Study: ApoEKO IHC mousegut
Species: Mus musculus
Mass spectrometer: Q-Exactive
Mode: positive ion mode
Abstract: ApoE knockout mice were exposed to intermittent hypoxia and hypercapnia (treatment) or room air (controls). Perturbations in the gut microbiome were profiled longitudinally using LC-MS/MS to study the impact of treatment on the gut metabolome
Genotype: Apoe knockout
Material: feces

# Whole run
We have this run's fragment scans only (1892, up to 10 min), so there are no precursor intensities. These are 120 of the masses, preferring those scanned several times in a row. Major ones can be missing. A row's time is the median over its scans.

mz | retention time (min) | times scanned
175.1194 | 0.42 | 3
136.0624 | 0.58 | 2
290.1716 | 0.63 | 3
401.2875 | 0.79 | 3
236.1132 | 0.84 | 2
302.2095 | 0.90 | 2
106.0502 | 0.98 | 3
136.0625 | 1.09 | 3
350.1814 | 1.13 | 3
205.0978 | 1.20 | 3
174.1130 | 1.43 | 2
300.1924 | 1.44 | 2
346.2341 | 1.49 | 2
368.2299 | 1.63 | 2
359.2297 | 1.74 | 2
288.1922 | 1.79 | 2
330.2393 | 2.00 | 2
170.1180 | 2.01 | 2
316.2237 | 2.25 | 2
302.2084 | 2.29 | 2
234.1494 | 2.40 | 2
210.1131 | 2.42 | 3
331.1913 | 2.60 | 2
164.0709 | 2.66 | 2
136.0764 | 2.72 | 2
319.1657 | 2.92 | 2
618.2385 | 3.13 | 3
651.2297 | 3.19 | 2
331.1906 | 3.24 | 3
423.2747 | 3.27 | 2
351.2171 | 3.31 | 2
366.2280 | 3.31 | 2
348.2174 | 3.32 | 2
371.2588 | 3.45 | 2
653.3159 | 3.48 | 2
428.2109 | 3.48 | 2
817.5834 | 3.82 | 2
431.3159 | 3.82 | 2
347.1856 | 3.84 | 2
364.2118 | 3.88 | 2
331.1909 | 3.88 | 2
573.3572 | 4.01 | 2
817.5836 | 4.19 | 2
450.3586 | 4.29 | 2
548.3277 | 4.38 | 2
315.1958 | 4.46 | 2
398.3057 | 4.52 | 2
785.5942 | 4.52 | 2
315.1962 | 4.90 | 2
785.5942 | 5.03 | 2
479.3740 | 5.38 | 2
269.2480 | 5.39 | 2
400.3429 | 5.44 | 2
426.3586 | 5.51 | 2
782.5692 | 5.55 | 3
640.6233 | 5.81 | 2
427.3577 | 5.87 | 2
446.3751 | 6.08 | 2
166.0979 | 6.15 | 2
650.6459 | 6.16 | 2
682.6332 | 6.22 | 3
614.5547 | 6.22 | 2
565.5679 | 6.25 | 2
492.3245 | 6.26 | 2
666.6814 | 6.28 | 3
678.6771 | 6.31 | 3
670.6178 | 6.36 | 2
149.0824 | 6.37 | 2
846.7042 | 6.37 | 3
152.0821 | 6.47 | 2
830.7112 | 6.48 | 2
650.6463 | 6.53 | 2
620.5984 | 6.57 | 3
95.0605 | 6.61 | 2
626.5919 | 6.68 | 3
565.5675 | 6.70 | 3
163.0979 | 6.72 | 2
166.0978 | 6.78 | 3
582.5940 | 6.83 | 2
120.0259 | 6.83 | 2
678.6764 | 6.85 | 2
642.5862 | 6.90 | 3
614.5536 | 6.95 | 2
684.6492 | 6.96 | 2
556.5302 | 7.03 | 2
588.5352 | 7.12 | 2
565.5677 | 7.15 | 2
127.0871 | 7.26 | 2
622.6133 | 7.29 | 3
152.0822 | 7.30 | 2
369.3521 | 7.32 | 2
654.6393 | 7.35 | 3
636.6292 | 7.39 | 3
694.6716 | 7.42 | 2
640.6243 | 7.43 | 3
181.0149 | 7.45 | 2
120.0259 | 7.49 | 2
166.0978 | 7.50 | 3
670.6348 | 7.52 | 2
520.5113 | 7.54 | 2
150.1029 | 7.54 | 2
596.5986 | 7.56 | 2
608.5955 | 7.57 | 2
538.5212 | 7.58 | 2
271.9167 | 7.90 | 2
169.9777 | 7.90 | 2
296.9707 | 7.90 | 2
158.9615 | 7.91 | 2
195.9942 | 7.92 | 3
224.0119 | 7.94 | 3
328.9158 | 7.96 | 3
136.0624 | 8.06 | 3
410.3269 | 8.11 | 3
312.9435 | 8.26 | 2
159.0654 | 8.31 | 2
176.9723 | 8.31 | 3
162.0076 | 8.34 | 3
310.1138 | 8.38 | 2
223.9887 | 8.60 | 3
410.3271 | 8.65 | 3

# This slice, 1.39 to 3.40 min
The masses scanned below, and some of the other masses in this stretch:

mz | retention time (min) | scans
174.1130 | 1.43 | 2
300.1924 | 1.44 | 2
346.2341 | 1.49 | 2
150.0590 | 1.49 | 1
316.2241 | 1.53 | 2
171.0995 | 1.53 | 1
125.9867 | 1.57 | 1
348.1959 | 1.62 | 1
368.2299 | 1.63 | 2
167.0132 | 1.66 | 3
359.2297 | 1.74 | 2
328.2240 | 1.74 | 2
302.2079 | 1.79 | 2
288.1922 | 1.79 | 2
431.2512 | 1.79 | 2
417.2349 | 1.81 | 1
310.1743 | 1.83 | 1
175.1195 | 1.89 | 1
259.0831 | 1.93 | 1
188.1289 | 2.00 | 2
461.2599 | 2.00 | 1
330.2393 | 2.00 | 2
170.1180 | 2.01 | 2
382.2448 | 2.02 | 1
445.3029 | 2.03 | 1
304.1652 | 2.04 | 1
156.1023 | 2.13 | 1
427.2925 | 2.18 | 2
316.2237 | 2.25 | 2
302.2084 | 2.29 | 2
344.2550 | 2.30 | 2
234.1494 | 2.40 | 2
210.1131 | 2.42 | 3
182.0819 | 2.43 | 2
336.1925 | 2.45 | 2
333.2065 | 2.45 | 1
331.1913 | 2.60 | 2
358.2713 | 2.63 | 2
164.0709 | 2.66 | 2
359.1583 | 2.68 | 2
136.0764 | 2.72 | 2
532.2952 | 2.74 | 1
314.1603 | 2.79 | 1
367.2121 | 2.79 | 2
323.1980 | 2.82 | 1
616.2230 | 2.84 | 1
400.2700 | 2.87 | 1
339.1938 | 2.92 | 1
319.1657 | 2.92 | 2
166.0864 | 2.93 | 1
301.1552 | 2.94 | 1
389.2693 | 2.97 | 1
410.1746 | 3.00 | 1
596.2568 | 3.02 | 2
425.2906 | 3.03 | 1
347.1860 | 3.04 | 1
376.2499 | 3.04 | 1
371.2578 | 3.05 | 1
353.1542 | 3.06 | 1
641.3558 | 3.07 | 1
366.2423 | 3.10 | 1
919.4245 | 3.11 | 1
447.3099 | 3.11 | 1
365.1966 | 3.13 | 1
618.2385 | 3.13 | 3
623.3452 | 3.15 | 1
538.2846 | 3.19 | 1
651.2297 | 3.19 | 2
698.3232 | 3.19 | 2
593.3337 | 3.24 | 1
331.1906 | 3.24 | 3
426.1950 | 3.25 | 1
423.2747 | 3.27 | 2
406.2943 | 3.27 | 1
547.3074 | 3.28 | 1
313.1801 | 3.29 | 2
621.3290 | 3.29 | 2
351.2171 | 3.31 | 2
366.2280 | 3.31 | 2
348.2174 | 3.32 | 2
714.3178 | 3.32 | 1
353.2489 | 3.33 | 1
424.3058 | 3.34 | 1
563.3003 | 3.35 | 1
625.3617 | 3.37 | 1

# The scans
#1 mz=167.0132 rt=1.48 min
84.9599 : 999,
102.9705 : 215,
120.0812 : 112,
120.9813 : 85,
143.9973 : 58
Probably not a sample metabolite as such: calcium adduct ion, CaC5H7N2O2+.

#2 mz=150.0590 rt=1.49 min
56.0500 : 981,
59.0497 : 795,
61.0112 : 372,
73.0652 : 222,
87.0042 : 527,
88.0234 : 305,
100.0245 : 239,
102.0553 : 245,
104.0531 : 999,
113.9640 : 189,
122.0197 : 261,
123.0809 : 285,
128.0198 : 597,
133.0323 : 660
Tentatively Methionine, CSCCC(N)C(=O)O (C5H11NO2S, [M+H]+).
Peak formulas, by exact mass: 133.0323: C5H9O2S+ loss of NH3 | 104.0531: C4H10NS+ loss of CH2O2 | 102.0553: C4H8NO2+ loss of CH4S | 73.0652: C4H9O+ loss of CH3NOS | 61.0112: C2H5S+ loss of C3H7NO2 | 59.0497: C3H7O+ loss of C2H5NOS | 56.0500: C3H6N+ loss of C2H6O2S
Candidates for C5H11NO2S [M+H]+, with the chance of each: Methionine, CSCCC(N)C(=O)O: 0.53 | not listed: 0.47

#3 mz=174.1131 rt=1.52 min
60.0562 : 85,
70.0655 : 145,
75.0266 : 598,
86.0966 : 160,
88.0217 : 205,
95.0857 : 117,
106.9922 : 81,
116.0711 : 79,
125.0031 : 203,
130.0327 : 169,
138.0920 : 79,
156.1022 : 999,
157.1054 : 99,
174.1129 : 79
Tentative composition C8H16NO3+.
Peak formulas, by exact mass: 174.1129: C8H16NO3+ precursor | 156.1022: C8H14NO2+ loss of H2O | 138.0920: C8H12NO+ loss of 2 H2O | 116.0711: C5H10NO2+ loss of C3H6O | 95.0857: C7H11+ loss of CH5NO3 | 86.0966: C5H12N+ loss of C3H4O3 | 70.0655: C4H8N+ loss of C4H8O3

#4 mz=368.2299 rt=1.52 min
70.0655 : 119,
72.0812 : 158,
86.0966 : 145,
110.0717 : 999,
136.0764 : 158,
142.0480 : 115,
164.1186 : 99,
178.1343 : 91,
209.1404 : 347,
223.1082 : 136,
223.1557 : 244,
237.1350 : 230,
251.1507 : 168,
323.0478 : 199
Ion C17H30N5O4+, likely [M+H]+ of C17H29N5O4; structure open.
Peak formulas, by exact mass: 251.1507: C12H19N4O2+ loss of C5H11NO2 | 237.1350: C11H17N4O2+ loss of C6H13NO2 | 223.1557: C11H19N4O+ loss of C6H11NO3 | 223.1082: C11H15N2O3+ loss of C6H15N3O | 209.1404: C10H17N4O+ loss of C7H13NO3 | 178.1343: C10H16N3+ loss of C7H14N2O4 | 164.1186: C9H14N3+ | 142.0480: C4H6N4O2+• | 136.0764: C8H10NO+ | 110.0717: C5H8N3+ | 86.0966: C5H12N+ | 72.0812: C4H10N+ | 70.0655: C4H8N+
Candidates for C17H29N5O4 [M+H]+, with the chance of each: CCC(C)C(NC(=O)C(NC(=O)C(N)Cc1cnc[nH]1)C(C)C)C(=O)O: 0.17 | CC(C)CC(NC(=O)C(NC(=O)C(N)Cc1cnc[nH]1)C(C)C)C(=O)O: 0.06 | not listed: 0.77

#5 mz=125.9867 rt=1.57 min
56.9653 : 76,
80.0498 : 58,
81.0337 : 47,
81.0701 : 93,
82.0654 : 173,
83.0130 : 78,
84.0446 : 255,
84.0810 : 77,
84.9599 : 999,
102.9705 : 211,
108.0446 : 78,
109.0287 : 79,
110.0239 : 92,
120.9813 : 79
Probably not a sample metabolite as such: calcium adduct ion, CaC3H4NO2+.

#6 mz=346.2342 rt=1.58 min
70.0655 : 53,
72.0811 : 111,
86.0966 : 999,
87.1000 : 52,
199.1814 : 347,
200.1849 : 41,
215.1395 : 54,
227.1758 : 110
[M+H]+ of C16H31N3O5; a weak lead is Leu-Leu-Thr, CC(C)CC(N)C(=O)NC(CC(C)C)C(=O)NC(C(=O)O)C(C)O or something close to it. Likely class: Polypeptides.
Peak formulas, by exact mass: 227.1758: C12H23N2O2+ loss of C4H9NO3 | 215.1395: C10H19N2O3+ loss of C6H13NO2 | 199.1814: C11H23N2O+ loss of C5H9NO4 | 86.0966: C5H12N+ | 72.0811: C4H10N+ | 70.0655: C4H8N+

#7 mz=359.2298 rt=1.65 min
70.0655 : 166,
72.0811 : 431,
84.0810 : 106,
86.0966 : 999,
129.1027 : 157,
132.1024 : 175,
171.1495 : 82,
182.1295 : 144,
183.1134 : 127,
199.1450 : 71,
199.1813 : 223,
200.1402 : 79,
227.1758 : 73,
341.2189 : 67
[M+H]+ of C16H30N4O5; a weak lead is Gln-Val-Leu, CC(C)CC(NC(=O)C(NC(=O)C(N)CCC(N)=O)C(C)C)C(=O)O or something close to it.
Peak formulas, by exact mass: 341.2189: C16H29N4O4+ loss of H2O | 227.1758: C12H23N2O2+ loss of C4H8N2O3 | 200.1402: C9H18N3O2+ loss of C7H13NO3 | 199.1813: C11H23N2O+ loss of C5H8N2O4 | 199.1450: C10H19N2O2+ loss of C6H12N2O3 | 183.1134: C9H15N2O2+ loss of C7H16N2O3 | 182.1295: C9H16N3O+ loss of C7H15NO4 | 171.1495: C9H19N2O+ loss of C7H12N2O4 | 132.1024: C6H14NO2+ | 129.1027: C6H13N2O+ | 86.0966: C5H12N+ | 84.0810: C5H10N+ | 72.0811: C4H10N+ | 70.0655: C4H8N+
Candidates for C16H30N4O5 [M+H]+, with the chance of each: Gln-Val-Leu, CC(C)CC(NC(=O)C(NC(=O)C(N)CCC(N)=O)C(C)C)C(=O)O: 0.18 | Gln-Val-Ile, CCC(C)C(NC(=O)C(NC(=O)C(N)CCC(N)=O)C(C)C)C(=O)O: 0.10 | Gln-Leu-Val, CC(C)CC(NC(=O)C(N)CCC(N)=O)C(=O)NC(C(=O)O)C(C)C: 0.05 | not listed: 0.67

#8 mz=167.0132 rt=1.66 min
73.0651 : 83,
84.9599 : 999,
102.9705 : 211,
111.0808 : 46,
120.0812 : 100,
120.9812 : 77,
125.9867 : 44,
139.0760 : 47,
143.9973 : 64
Likely inorganic or metal-containing ion.

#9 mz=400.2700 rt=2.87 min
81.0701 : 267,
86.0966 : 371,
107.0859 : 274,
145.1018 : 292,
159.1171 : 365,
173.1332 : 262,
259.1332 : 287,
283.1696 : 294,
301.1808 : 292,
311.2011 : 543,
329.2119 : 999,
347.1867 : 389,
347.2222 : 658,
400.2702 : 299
Tentative composition C21H38NO6+.
Peak formulas, by exact mass: 400.2702: C21H38NO6+ precursor | 347.2222: C21H31O4+ loss of 2 H2O + NH3 | 329.2119: C21H29O3+ | 311.2011: C21H27O2+ | 301.1808: C19H25O3+ | 283.1696: C19H23O2+ | 173.1332: C13H17+ | 159.1171: C12H15+ | 145.1018: C11H13+ | 107.0859: C8H11+ | 81.0701: C6H9+

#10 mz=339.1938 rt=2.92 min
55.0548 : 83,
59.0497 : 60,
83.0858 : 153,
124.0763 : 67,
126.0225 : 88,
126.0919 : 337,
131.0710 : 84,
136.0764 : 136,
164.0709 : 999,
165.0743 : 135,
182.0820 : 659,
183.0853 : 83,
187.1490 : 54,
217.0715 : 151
The ion is C20H28NaO3+. This ion alone may not settle the call. Much of the strong signal is not assigned to this ion.

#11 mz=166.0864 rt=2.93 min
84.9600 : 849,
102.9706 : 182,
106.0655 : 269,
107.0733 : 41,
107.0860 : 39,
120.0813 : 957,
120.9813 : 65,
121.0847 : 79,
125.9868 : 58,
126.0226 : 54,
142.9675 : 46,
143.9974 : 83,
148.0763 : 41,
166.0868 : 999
Likely Phenylalanine, NC(Cc1ccccc1)C(=O)O (C9H11NO2, [M+H]+).
Peak formulas, by exact mass: 166.0868: C9H12NO2+ precursor | 148.0763: C9H10NO+ loss of H2O | 120.0813: C8H10N+ phenylalanine immonium | 107.0860: C8H11+ loss of CHNO2 | 106.0655: C7H8N+ loss of C2H4O2
Candidates for C9H11NO2 [M+H]+, with the chance of each: Phenylalanine, NC(Cc1ccccc1)C(=O)O: 0.80 | not listed: 0.20

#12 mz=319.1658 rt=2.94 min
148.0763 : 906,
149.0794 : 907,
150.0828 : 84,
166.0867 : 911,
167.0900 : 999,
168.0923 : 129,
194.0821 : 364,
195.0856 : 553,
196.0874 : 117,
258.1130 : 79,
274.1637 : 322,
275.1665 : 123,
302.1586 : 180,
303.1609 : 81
The ion is C17H23N2O4+. A better scan would help confirm this.

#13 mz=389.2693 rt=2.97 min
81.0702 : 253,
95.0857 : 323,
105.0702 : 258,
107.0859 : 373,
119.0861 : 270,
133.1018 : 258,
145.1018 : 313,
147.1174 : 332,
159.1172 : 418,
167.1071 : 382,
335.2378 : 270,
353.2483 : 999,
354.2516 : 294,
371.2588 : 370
Mass differences fit H2O to 371.2588, 2 H2O to 353.2483, 3 H2O to 335.2378. Small ions: 159.1172 C12H15+, 147.1174 C11H15+, 145.1018 C11H13+, 133.1018 C10H13+, 119.0861 C9H11+, 107.0859 C8H11+, 105.0702 C8H9+, 95.0857 C7H11+, 81.0702 C6H9+. Formula: undetermined. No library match.

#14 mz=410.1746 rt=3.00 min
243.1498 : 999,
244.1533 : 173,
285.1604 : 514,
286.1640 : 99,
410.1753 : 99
Tentative composition C19H28N3O5S+.
Peak formulas, by exact mass: 410.1753: C19H28N3O5S+ precursor | 285.1604: C17H21N2O2+ loss of C2H7NO3S | 243.1498: C15H19N2O+ loss of C4H9NO4S

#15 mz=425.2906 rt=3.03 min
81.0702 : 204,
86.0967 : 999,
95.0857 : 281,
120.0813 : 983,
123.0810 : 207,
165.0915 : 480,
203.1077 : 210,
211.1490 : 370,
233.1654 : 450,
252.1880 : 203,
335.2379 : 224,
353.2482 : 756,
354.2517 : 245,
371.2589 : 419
Mass differences fit 3 H2O to 371.2589. Small ions: 123.0810 C8H11O+, 120.0813 C8H10N+, 95.0857 C7H11+, 86.0967 C5H12N+, 81.0702 C6H9+. Often a marker: 120.0813 (phenylalanine immonium), 86.0967 (leucine or isoleucine immonium); isomers are possible. Formula: undetermined. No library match.

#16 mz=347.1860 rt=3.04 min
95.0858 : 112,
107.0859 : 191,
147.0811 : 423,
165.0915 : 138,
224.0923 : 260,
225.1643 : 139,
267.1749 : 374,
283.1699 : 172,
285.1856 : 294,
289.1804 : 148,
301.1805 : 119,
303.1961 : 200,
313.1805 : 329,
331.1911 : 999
The ion is C20H27O5+.
Peak formulas, by exact mass: 303.1961: C19H27O3+ loss of CO2 | 301.1805: C19H25O3+ loss of CH2O2 | 289.1804: C18H25O3+ loss of C2H2O2 | 285.1856: C19H25O2+ loss of CH2O3 | 283.1699: C19H23O2+ loss of CH2O2 + H2O | 267.1749: C19H23O+ loss of CH4O4 | 225.1643: C17H21+ loss of C3H6O5 | 165.0915: C10H13O2+ loss of C10H14O3 | 147.0811: C10H11O+ | 107.0859: C8H11+ | 95.0858: C7H11+

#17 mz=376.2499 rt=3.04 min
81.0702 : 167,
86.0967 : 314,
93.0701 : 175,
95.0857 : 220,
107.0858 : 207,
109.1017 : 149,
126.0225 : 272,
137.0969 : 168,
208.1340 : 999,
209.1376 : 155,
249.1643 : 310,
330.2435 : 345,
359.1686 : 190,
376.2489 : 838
Ion C22H34NO4+, likely [M+H]+ of C22H33NO4; structure open. A better scan would help confirm this.
Peak formulas, by exact mass: 376.2489: C22H34NO4+ precursor | 330.2435: C21H32NO2+ loss of CH2O2 | 249.1643: C19H21+ | 208.1340: C12H18NO2+ loss of C10H16O2 | 137.0969: C9H13O+ | 109.1017: C8H13+ | 107.0858: C8H11+ | 95.0857: C7H11+ | 93.0701: C7H9+ | 86.0967: C5H12N+ | 81.0702: C6H9+

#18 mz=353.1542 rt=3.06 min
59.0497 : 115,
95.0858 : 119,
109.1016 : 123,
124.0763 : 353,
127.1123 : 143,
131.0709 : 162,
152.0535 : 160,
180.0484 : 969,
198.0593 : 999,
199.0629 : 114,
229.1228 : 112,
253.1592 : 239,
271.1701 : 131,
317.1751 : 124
Small ions: 131.0709 C6H11O3+, 127.1123 C8H15O+, 124.0763 C7H10NO+, 109.1016 C8H13+, 95.0858 C7H11+, 59.0497 C3H7O+. Formula: undetermined. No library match.

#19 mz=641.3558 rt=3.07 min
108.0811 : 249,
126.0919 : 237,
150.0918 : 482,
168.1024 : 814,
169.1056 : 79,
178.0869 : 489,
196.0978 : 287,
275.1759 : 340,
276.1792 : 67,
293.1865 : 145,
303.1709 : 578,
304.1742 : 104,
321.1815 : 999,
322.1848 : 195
Tentative composition C34H49N4O8+. This ion alone may not settle the call.
Peak formulas, by exact mass: 321.1815: C17H25N2O4+ | 303.1709: C17H23N2O3+ | 293.1865: C16H25N2O3+ | 275.1759: C16H23N2O2+ | 196.0978: C10H14NO3+ | 178.0869: C10H12NO2+ | 168.1024: C9H14NO2+ | 150.0918: C9H12NO+ | 126.0919: C7H12NO+ | 108.0811: C7H10N+

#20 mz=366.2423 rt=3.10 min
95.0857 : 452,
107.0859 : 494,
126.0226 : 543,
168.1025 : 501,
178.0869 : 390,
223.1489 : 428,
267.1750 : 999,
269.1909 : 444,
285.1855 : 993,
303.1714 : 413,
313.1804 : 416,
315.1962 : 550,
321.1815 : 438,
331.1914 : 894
Small ions: 107.0859 C8H11+, 95.0857 C7H11+. Formula: undetermined. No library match.

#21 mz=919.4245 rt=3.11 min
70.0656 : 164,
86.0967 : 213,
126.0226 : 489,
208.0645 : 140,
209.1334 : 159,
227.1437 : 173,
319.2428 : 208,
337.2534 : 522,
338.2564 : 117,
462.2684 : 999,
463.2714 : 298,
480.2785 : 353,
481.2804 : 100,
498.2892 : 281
Small ions: 86.0967 C5H12N+, 70.0656 C4H8N+. Often a marker: 86.0967 (leucine or isoleucine immonium), 70.0656 (proline immonium); isomers are possible. Formula: undetermined. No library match.

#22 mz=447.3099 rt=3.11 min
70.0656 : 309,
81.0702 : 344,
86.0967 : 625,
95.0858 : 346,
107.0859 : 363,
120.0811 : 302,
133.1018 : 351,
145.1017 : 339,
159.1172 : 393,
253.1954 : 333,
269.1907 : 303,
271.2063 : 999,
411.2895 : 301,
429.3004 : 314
Mass differences fit H2O to 429.3004, 2 H2O to 411.2895. Small ions: 159.1172 C12H15+, 145.1017 C11H13+, 133.1018 C10H13+, 120.0811 C8H10N+, 107.0859 C8H11+, 95.0858 C7H11+, 86.0967 C5H12N+, 81.0702 C6H9+, 70.0656 C4H8N+. Often a marker: 120.0811 (phenylalanine immonium), 86.0967 (leucine or isoleucine immonium), 70.0656 (proline immonium); isomers are possible. Tentative formulas, best first: C21H44N4O4P+, score 0.09. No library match.

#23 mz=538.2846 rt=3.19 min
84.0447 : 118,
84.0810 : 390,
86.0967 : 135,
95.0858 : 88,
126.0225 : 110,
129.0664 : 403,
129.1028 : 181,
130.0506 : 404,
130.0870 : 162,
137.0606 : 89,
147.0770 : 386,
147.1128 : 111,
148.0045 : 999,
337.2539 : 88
Likely Taurocholic acid, CC(CCC(=O)NCCS(=O)(=O)O)C1CCC2C3C(O)CC4CC(O)CCC4(C)C3CC(O)C12C or a close isomer (C26H45NO7S, [M+Na]+). Likely class: Steroids and steroid derivatives.
Peak formulas, by exact mass: 148.0045: C2H7NNaO3S+ | 137.0606: C8H9O2+ | 130.0870: C6H12NO2+ | 130.0506: C5H8NO3+ | 126.0225: C2H8NO3S+ | 95.0858: C7H11+ | 86.0967: C5H12N+ | 84.0810: C5H10N+ | 84.0447: C4H6NO+

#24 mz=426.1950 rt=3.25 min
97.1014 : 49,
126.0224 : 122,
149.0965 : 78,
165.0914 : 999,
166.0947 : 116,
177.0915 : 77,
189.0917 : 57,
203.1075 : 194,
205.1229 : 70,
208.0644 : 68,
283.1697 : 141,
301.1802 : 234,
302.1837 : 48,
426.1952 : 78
Ion C21H32NO6S+, likely [M+H]+ of C21H31NO6S; structure open.
Peak formulas, by exact mass: 426.1952: C21H32NO6S+ precursor | 301.1802: C19H25O3+ loss of C2H7NO3S | 283.1697: C19H23O2+ | 208.0644: C7H14NO4S+ | 205.1229: C13H17O2+ | 203.1075: C13H15O2+ | 189.0917: C12H13O2+ | 177.0915: C11H13O2+ | 165.0914: C10H13O2+ | 149.0965: C10H13O+ | 126.0224: C2H8NO3S+ | 97.1014: C7H13+

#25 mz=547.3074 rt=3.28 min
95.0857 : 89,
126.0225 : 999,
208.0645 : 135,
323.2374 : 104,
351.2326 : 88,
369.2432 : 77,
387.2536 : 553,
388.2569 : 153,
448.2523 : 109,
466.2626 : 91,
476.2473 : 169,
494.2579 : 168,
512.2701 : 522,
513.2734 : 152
Mass differences fit H2O + NH3 to 512.2701. Small ions: 95.0857 C7H11+. Formula: undetermined. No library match. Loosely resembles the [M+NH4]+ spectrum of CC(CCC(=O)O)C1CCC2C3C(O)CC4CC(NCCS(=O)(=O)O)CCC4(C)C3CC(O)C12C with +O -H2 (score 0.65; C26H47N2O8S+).

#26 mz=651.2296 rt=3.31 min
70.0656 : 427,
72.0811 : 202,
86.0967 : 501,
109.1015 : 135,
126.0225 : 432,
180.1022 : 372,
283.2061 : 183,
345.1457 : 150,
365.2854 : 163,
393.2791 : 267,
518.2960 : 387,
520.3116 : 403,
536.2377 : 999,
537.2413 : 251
Small ions: 109.1015 C8H13+, 86.0967 C5H12N+, 72.0811 C4H10N+, 70.0656 C4H8N+. Often a marker: 86.0967 (leucine or isoleucine immonium), 70.0656 (proline immonium); isomers are possible. Formula: undetermined. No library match.

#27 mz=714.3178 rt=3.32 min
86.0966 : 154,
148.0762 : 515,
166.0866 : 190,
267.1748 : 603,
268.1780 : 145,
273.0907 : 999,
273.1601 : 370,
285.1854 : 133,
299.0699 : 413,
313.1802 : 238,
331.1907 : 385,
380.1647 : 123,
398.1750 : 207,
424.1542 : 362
Tentative composition C35H48N5O9S+. This ion alone may not settle the call.
Peak formulas, by exact mass: 424.1542: C19H26N3O6S+ | 331.1907: C20H27O4+ | 299.0699: C12H15N2O5S+ | 285.1854: C19H25O2+ | 273.1601: C16H21N2O2+ | 273.0907: C11H17N2O4S+ | 166.0866: C9H12NO2+ | 148.0762: C9H10NO+ | 86.0966: C5H12N+

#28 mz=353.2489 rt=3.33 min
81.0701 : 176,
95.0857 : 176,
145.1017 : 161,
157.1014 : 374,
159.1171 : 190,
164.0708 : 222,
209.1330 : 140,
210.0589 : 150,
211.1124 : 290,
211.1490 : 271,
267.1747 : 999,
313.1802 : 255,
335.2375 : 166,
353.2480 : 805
Tentative composition C24H33O2+. May be an in-source fragment.
Peak formulas, by exact mass: 353.2480: C24H33O2+ precursor | 335.2375: C24H31O+ loss of H2O | 267.1747: C19H23O+ loss of C5H10O | 211.1490: C16H19+ loss of C8H14O2 | 211.1124: C15H15O+ loss of C9H18O | 209.1330: C16H17+ loss of C8H16O2 | 159.1171: C12H15+ loss of C12H18O2 | 157.1014: C12H13+ loss of C12H20O2 | 145.1017: C11H13+ | 95.0857: C7H11+ | 81.0701: C6H9+

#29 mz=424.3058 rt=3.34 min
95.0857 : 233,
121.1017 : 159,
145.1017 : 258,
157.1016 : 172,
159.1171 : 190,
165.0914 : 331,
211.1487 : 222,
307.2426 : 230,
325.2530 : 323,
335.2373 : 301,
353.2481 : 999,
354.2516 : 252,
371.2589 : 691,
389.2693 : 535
Likely 3-alpha-7-beta-12-keto, CC(CCC(=O)O)C1CCC2C3C(O)CC4CC(O)CCC4(C)C3CC(=O)C12C or a close isomer (C24H38O5, [M+NH4]+). Likely class: Steroids and steroid derivatives.
Peak formulas, by exact mass: 389.2693: C24H37O4+ loss of H2O + NH3 | 371.2589: C24H35O3+ loss of 2 H2O + NH3 | 353.2481: C24H33O2+ | 335.2373: C24H31O+ | 325.2530: C23H33O+ | 307.2426: C23H31+ | 211.1487: C16H19+ | 165.0914: C10H13O2+ | 159.1171: C12H15+ | 157.1016: C12H13+ | 145.1017: C11H13+ | 121.1017: C9H13+ | 95.0857: C7H11+
Candidates for C24H38O5 [M+NH4]+, with the chance of each: 3-alpha-7-beta-12-keto, CC(CCC(=O)O)C1CCC2C3C(O)CC4CC(O)CCC4(C)C3CC(=O)C12C: 0.46 | CC(CCC(=O)O)C1CCC2C3C(=O)C(O)C4CC(O)CCC4(C)C3CCC12C: 0.05 | 3alpha,12beta-Dihydroxy-11-oxo-5beta-cholan-24-oic Acid, CC(CCC(=O)O)C1CCC2C3CCC4CC(O)CCC4(C)C3C(=O)C(O)C12C: 0.04 | CC(CCC(=O)O)C1CCC2C3OC(=O)CC4CC(O)CCC4(C)C3CCC12C: 0.03 | CC(CCC(=O)O)C1CC(=O)C2C3CCC4CC(O)CCC4(C)C3CC(O)C12C: 0.03 | not listed: 0.39

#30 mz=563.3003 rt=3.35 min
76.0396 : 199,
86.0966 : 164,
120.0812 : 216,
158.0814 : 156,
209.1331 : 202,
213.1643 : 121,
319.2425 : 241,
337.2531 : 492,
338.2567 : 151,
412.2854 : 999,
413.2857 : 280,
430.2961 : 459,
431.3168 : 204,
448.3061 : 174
The ion is C26H47N2O9S+. Likely class: Steroids and steroid derivatives.
Peak formulas, by exact mass: 213.1643: C16H21+ | 158.0814: C7H12NO3+ | 120.0812: C8H10N+ | 86.0966: C5H12N+ | 76.0396: C2H6NO2+

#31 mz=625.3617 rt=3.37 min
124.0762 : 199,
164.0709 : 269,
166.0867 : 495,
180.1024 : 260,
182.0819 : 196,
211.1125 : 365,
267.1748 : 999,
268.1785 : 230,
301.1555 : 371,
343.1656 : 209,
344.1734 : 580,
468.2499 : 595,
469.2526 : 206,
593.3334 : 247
Small ions: 124.0762 C7H10NO+. Formula: undetermined. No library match.

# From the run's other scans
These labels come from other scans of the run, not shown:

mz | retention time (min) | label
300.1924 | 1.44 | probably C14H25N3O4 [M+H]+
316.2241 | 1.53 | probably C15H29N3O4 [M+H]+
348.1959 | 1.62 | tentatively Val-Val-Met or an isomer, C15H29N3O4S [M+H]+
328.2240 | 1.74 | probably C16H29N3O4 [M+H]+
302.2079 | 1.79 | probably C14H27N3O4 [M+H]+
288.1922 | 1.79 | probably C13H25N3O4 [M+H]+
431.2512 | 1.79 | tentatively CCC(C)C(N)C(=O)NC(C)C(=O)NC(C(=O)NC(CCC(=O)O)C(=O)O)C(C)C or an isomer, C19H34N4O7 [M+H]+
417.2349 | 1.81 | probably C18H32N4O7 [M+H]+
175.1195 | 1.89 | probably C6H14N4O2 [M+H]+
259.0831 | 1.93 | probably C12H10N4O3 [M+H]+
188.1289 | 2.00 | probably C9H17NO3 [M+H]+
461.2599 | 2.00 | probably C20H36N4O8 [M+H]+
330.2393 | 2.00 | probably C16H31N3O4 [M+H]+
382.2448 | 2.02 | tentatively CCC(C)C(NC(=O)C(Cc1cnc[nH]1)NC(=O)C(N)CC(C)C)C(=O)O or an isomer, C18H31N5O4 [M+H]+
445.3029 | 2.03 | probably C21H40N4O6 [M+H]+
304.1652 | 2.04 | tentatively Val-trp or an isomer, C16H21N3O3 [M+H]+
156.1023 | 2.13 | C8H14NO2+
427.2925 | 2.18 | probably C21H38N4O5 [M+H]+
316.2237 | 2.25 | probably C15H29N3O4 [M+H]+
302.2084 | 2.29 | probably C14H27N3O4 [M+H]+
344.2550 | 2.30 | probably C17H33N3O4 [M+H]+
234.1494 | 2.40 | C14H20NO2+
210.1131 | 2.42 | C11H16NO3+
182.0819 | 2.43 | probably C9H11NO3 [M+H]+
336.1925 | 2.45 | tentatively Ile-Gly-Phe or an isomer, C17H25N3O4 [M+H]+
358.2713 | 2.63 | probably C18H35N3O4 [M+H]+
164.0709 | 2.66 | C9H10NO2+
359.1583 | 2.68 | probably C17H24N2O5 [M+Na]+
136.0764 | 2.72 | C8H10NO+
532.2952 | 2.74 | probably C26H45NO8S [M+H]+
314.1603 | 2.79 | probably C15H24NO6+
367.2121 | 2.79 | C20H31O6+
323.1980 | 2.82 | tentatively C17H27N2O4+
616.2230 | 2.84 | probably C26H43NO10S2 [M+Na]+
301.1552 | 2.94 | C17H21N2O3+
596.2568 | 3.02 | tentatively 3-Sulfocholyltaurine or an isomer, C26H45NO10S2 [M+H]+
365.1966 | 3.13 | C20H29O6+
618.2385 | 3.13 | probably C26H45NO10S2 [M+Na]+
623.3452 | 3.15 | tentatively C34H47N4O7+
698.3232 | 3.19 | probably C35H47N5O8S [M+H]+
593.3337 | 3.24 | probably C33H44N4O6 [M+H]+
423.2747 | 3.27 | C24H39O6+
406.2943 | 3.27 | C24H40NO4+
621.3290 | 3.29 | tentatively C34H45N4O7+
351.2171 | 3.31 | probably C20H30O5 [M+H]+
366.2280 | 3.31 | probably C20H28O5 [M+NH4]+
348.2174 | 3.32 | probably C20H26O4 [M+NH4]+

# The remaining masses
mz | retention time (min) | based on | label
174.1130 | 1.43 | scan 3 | tentatively C8H16NO3+
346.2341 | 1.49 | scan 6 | tentatively Leu-Leu-Thr or an isomer, C16H31N3O5 [M+H]+
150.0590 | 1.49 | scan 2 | tentatively Methionine, C5H11NO2S [M+H]+
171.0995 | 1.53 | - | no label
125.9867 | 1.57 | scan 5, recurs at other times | probably a calcium adduct ion (perhaps background, or a peak's tail)
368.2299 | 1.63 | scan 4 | probably C17H29N5O4 [M+H]+
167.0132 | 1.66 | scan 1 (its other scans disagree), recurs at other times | probably a calcium adduct ion (perhaps background, or a peak's tail)
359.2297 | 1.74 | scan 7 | tentatively Gln-Val-Leu or an isomer, C16H30N4O5 [M+H]+
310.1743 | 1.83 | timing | probably [M+Na]+ of the molecule that gives 288.1922 (C13H25N3O4)
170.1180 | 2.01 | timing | probably [M+H-H2O]+ of the molecule that gives 188.1289 (C9H17NO3)
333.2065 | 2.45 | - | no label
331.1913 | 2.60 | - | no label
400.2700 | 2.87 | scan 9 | tentatively C21H38NO6+
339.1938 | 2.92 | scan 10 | probably C20H28NaO3+ (the spectrum may be mixed)
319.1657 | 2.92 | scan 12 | probably C17H23N2O4+
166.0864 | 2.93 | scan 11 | likely Phenylalanine, C9H11NO2 [M+H]+
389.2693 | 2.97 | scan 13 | no label
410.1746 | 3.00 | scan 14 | tentatively C19H28N3O5S+
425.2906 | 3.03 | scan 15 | no label
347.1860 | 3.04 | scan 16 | C20H27O5+
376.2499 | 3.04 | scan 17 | probably C22H33NO4 [M+H]+
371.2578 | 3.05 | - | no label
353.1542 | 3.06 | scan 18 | no label
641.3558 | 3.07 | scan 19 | tentatively C34H49N4O8+
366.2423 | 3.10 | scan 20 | no label
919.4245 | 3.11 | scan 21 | no label
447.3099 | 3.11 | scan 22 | no label
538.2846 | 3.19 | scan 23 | likely Taurocholic acid or an isomer, C26H45NO7S [M+Na]+
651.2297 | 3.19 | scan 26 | no label
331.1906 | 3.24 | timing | probably [M+H-H2O]+ of the molecule that gives 366.2280 (C20H28O5)
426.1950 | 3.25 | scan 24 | probably C21H31NO6S [M+H]+
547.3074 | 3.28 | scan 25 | no label
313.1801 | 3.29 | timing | probably [M+H-2H2O]+ of the molecule that gives 366.2280 (C20H28O5)
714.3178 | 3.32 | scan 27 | tentatively C35H48N5O9S+
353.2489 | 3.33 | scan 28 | tentatively C24H33O2+
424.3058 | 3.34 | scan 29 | likely 3-alpha-7-beta-12-keto or an isomer, C24H38O5 [M+NH4]+
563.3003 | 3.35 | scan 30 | C26H47N2O9S+
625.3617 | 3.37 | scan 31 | no label

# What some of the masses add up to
- At 1.79 min, 2 masses probably come from one molecule, C13H25N3O4: 288.1922 [M+H]+ and 310.1743 [M+Na]+.
- At 2.00 min, 2 masses probably come from one molecule, C9H17NO3: 188.1289 [M+H]+ and 170.1180 [M+H-H2O]+.
- At 3.31 min, 3 masses probably come from one molecule, C20H28O5: 366.2280 [M+NH4]+, 331.1906 [M+H-H2O]+ and 313.1801 [M+H-2H2O]+.